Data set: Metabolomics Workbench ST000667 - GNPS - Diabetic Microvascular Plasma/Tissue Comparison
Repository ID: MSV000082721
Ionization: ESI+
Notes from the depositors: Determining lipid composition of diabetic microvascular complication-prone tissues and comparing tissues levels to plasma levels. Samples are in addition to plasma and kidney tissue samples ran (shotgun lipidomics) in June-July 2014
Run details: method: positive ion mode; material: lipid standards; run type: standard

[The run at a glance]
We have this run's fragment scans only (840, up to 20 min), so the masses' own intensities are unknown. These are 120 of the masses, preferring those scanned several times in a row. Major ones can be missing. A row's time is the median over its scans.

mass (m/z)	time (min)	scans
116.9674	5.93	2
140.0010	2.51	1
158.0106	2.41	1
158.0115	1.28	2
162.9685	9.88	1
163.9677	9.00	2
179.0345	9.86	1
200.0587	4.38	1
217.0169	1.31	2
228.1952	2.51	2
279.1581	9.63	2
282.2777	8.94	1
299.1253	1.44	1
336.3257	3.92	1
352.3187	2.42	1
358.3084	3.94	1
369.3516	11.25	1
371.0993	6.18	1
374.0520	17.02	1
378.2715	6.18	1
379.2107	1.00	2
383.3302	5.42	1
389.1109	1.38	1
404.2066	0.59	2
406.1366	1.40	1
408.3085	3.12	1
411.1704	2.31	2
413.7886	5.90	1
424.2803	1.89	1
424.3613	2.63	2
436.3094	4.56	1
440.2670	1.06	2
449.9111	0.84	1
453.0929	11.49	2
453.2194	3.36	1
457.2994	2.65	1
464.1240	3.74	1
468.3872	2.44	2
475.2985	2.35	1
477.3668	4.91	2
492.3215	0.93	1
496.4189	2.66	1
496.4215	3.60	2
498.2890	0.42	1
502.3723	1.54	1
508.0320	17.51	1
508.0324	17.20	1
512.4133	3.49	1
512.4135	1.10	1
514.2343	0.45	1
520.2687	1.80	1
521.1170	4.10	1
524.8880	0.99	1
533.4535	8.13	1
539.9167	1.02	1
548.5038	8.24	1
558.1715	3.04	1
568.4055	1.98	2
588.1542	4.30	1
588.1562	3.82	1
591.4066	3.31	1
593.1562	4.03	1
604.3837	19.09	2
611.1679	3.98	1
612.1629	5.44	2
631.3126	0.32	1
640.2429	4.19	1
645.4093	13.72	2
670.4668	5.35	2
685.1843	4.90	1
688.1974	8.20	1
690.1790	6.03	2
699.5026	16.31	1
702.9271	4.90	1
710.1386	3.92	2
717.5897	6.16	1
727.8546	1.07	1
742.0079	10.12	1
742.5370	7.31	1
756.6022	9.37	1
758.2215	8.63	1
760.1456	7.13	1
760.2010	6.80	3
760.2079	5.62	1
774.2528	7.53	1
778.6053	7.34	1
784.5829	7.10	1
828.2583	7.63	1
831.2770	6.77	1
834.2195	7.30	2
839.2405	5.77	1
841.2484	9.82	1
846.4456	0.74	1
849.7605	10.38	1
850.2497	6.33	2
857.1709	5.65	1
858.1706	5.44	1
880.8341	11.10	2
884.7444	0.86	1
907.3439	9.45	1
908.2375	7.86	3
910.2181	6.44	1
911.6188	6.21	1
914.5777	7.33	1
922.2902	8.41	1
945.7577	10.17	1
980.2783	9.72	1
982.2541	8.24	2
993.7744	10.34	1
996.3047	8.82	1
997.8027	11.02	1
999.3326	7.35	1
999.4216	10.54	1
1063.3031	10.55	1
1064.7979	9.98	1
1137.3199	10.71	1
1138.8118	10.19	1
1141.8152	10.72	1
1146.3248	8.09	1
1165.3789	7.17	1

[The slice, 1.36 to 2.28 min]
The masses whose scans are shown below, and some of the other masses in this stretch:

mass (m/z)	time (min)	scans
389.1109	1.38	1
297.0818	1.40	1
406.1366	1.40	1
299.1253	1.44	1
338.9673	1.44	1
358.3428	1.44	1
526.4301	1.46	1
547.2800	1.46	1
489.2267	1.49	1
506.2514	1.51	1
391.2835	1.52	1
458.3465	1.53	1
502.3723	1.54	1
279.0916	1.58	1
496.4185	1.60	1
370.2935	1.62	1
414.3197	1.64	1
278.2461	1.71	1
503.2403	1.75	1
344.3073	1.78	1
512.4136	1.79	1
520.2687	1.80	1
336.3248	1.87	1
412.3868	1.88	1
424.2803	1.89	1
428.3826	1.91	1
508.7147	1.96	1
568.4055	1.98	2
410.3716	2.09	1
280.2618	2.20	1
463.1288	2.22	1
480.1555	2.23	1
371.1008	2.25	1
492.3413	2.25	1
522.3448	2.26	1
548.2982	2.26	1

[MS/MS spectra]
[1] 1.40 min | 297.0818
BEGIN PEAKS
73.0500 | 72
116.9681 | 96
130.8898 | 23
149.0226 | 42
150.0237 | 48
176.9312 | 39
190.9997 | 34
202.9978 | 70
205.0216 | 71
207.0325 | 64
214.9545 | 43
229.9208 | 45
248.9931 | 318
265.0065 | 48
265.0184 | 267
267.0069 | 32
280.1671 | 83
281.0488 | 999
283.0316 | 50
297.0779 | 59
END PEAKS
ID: Likely siloxane background ion.

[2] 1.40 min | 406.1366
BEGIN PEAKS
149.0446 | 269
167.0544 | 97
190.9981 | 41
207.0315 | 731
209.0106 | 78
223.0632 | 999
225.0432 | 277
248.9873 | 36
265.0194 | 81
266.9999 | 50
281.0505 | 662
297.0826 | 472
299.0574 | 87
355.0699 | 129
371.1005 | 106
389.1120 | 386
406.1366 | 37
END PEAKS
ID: Precursor loses NH3 to 389.1120, H2O + NH3 to 371.1005.

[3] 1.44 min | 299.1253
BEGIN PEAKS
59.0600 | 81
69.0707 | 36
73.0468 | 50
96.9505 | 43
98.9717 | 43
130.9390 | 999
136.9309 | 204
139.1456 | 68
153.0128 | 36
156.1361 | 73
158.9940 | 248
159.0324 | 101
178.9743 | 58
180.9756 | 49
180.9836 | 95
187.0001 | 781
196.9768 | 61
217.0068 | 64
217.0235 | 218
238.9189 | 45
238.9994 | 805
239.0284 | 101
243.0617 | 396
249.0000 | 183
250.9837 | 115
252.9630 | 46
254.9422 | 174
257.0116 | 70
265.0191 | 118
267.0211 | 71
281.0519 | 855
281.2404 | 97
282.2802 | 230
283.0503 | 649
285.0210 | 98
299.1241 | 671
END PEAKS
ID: Best ion formula, uncertain: C12H28O2PS2+.

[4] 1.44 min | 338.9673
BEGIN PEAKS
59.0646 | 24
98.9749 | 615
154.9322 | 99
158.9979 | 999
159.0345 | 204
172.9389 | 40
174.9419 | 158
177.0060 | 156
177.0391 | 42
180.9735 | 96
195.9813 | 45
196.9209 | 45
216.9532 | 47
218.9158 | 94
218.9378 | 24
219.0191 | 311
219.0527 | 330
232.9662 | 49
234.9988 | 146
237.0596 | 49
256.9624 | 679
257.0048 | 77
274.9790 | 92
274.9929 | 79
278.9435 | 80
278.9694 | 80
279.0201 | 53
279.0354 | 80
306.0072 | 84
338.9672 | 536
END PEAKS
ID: Unknown.

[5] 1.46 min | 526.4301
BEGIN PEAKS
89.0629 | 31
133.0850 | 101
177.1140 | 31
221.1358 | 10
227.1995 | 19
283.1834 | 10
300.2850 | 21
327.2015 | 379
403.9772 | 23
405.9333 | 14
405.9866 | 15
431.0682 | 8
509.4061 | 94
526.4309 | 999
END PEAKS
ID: C27H60NO8+; most likely C27H56O8 as [M+NH4]+. No structure assigned.
Peaks: 227.1995: C14H27O2+; 327.2015: C14H31O8+; 509.4061: C27H57O8+ loss of NH3; 526.4309: C27H60NO8+ (precursor)

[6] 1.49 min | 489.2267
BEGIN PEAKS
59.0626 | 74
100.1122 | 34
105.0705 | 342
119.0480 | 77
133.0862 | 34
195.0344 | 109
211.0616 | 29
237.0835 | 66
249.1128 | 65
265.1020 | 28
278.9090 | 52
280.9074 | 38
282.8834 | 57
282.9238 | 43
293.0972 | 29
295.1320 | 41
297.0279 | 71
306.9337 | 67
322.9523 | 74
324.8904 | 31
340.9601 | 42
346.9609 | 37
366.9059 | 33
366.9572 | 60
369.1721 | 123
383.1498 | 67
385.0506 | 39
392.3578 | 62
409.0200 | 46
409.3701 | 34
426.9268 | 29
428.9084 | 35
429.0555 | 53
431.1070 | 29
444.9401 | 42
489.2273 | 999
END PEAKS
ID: Small ions: 105.0705 C8H9+, 100.1122 C6H14N+.

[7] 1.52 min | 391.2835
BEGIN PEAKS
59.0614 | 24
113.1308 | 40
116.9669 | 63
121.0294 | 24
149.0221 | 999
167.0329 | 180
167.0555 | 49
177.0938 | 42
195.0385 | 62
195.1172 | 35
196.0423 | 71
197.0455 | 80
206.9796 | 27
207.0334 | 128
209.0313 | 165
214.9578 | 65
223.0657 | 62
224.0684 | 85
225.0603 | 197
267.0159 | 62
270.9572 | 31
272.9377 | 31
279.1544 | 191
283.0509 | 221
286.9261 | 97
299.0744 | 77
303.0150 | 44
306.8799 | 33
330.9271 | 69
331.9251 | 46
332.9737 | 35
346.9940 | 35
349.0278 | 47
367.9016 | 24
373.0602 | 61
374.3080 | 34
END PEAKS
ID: C24H39O4+; most likely C24H38O4 as [M+H]+. No structure assigned.
Peaks: 149.0221: C8H5O3+; 167.0329: C8H7O4+

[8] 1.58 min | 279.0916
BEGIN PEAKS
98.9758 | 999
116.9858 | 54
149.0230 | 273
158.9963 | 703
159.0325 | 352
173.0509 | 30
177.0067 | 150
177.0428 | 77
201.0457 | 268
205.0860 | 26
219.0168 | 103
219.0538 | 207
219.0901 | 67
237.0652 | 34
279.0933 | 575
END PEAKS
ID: The ion is C18H16OP+. Some main peaks are unassigned, so the spectrum may be mixed.

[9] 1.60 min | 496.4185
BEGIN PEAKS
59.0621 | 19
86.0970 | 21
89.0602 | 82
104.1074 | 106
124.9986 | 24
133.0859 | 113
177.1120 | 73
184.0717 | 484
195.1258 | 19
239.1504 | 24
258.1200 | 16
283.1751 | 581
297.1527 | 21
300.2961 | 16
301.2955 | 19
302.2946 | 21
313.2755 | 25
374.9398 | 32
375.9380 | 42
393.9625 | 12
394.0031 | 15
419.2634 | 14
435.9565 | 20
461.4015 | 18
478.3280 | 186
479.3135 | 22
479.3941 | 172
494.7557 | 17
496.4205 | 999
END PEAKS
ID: Precursor loses NH3 to 479.3941. Small ions: 104.1074 C5H14NO+, 89.0602 C4H9O2+.

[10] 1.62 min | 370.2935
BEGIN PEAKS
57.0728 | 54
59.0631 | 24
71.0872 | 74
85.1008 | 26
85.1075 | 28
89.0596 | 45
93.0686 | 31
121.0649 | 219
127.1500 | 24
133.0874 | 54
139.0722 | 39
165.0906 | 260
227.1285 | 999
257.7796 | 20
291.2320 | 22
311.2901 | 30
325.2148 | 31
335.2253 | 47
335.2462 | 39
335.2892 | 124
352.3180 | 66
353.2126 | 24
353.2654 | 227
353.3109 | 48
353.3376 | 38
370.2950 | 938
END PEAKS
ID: [M+NH4]+ of C21H36O4; a weak lead is CCCCCCC(C)(C)c1ccc(OCCOCCOCCO)cc1 or something close to it.
Peaks: 121.0649: C8H9O+; 165.0906: C10H13O2+; 227.1285: C12H19O4+; 370.2950: C21H40NO4+ (precursor)
Possible structures for C21H36O4 [M+NH4]+ (probability): 0.43 CCCCCCC(C)(C)c1ccc(OCCOCCOCCO)cc1; 0.03 2-[2-[2-(4-nonylphenoxy)ethoxy]ethoxy]ethanol, CCCCCCCCCc1ccc(OCCOCCOCCO)cc1; 0.54 none of these

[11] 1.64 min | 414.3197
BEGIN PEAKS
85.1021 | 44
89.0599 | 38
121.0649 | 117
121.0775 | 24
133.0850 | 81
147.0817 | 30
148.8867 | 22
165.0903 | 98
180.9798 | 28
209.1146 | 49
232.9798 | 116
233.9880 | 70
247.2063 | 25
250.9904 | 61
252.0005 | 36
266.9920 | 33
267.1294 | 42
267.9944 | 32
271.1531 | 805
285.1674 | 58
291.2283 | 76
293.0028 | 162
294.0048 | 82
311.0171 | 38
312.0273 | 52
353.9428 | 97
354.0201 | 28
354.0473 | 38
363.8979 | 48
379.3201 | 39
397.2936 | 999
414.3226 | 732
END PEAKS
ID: [M+NH4]+ of C23H40O5; a weak lead is CCCCCCC(C)(C)c1ccc(OCCOCCOCCOCCO)cc1 or something close to it. This scan alone may not settle the call.
Peaks: 85.1021: C6H13+; 121.0649: C8H9O+; 165.0903: C10H13O2+; 271.1531: C14H23O5+; 397.2936: C23H41O5+ loss of NH3; 414.3226: C23H44NO5+ (precursor)
Possible structures for C23H40O5 [M+NH4]+ (probability): 0.38 CCCCCCC(C)(C)c1ccc(OCCOCCOCCOCCO)cc1; 0.12 nonoxynol 4, CCCCCCCCCc1ccc(OCCOCCOCCOCCO)cc1; 0.03 CCCCCC(C)(CC)c1ccc(OCCOCCOCCOCCO)cc1; 0.47 none of these

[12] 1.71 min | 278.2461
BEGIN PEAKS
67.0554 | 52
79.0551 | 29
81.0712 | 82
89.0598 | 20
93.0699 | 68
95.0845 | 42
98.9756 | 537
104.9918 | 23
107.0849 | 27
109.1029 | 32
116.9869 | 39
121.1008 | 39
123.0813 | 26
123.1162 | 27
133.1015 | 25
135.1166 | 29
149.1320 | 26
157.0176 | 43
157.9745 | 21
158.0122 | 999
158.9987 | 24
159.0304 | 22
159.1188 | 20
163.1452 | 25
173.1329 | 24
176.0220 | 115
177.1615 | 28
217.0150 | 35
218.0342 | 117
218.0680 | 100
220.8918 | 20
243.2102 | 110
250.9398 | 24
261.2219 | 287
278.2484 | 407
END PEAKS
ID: Best ion formula, uncertain: C18H32NO+. Some main peaks are unassigned, so the spectrum may be mixed.

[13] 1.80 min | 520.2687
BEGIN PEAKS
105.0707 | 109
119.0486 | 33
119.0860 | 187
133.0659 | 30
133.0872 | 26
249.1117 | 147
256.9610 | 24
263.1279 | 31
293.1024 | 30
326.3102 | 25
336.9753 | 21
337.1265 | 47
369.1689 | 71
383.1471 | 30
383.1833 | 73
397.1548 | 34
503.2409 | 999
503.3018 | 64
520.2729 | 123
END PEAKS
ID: Best ion formula, uncertain: C31H38NO6+.
Peaks: 105.0707: C8H9+; 119.0860: C9H11+; 249.1117: C14H17O4+; 369.1689: C22H25O5+; 383.1833: C23H27O5+; 503.2409: C31H35O6+ loss of NH3; 520.2729: C31H38NO6+ (precursor)

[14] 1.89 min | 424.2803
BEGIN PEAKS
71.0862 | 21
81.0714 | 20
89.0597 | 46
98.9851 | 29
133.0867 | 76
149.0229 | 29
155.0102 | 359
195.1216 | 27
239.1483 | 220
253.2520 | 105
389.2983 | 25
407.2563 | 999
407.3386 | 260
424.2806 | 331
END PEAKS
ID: Precursor loses NH3 to 407.2563. Candidate ion formulas, none certain: C20H43NO6P+, score 0.18.

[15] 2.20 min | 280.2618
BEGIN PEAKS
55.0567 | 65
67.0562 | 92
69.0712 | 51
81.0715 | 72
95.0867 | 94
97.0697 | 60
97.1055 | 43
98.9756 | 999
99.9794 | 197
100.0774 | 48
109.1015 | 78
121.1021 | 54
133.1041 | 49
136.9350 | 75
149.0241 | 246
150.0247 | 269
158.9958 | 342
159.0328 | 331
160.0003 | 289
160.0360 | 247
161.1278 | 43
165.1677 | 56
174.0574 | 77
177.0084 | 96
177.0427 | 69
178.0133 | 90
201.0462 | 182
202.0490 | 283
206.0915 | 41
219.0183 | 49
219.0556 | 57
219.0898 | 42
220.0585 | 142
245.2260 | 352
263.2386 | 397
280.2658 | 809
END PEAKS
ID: Best ion formula, uncertain: C18H34NO+. Some main peaks are unassigned, so the spectrum may be mixed.

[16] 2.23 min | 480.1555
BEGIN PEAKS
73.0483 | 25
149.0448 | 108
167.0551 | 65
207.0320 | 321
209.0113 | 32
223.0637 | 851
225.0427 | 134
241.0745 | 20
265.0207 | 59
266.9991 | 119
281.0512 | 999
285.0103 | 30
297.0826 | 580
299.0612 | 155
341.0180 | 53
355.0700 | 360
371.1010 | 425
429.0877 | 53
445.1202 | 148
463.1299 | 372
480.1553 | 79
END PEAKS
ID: Precursor loses NH3 to 463.1299, H2O + NH3 to 445.1202.

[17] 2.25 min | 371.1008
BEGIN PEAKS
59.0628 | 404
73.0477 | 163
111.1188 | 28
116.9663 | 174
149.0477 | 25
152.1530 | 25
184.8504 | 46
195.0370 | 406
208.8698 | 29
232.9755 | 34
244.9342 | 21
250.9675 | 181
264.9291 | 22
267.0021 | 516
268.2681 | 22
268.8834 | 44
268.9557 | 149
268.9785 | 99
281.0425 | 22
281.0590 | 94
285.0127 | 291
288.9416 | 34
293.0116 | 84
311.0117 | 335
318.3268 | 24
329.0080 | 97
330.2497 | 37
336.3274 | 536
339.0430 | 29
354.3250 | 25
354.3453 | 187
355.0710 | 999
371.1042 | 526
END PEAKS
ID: Likely siloxane background ion.

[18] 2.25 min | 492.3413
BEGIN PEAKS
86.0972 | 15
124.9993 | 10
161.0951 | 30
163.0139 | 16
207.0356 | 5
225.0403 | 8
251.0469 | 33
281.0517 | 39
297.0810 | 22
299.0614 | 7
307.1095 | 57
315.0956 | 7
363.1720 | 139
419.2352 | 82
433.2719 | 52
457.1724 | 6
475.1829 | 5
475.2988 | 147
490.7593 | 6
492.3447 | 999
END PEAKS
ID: Precursor loses C3H9N to 433.2719. Small ions: 86.0972 C5H12N+.

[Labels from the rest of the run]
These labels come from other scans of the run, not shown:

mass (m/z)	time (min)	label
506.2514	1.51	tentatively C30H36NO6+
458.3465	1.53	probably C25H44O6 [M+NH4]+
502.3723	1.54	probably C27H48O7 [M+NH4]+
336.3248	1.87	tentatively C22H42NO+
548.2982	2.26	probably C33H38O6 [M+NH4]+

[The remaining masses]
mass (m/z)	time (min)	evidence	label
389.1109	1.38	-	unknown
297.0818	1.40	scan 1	probably a siloxane background ion
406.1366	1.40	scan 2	unknown
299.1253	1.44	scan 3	tentatively C12H28O2PS2+
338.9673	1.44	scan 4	unknown
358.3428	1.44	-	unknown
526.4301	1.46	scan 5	probably C27H56O8 [M+NH4]+
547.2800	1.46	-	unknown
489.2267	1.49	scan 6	unknown
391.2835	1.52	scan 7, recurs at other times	probably C24H38O4 [M+H]+ (perhaps background, or a peak's tail)
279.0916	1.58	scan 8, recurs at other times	probably C18H16OP+ (the spectrum may be mixed) (perhaps background, or a peak's tail)
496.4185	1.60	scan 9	unknown
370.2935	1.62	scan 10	tentatively CCCCCCC(C)(C)c1ccc(OCCOCCOCCO)cc1 or an isomer, C21H36O4 [M+NH4]+, usually a lab contaminant
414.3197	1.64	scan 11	tentatively CCCCCCC(C)(C)c1ccc(OCCOCCOCCOCCO)cc1 or an isomer, C23H40O5 [M+NH4]+, usually a lab contaminant
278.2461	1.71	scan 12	tentatively C18H32NO+ (the spectrum may be mixed)
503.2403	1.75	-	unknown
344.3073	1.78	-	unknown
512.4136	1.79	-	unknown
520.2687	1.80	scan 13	tentatively C31H38NO6+
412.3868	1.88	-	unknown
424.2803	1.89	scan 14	unknown
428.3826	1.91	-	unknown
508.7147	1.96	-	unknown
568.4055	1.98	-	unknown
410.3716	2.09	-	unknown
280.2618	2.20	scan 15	tentatively C18H34NO+ (the spectrum may be mixed)
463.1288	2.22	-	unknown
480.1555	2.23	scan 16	unknown
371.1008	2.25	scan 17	probably a siloxane background ion
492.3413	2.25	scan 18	unknown
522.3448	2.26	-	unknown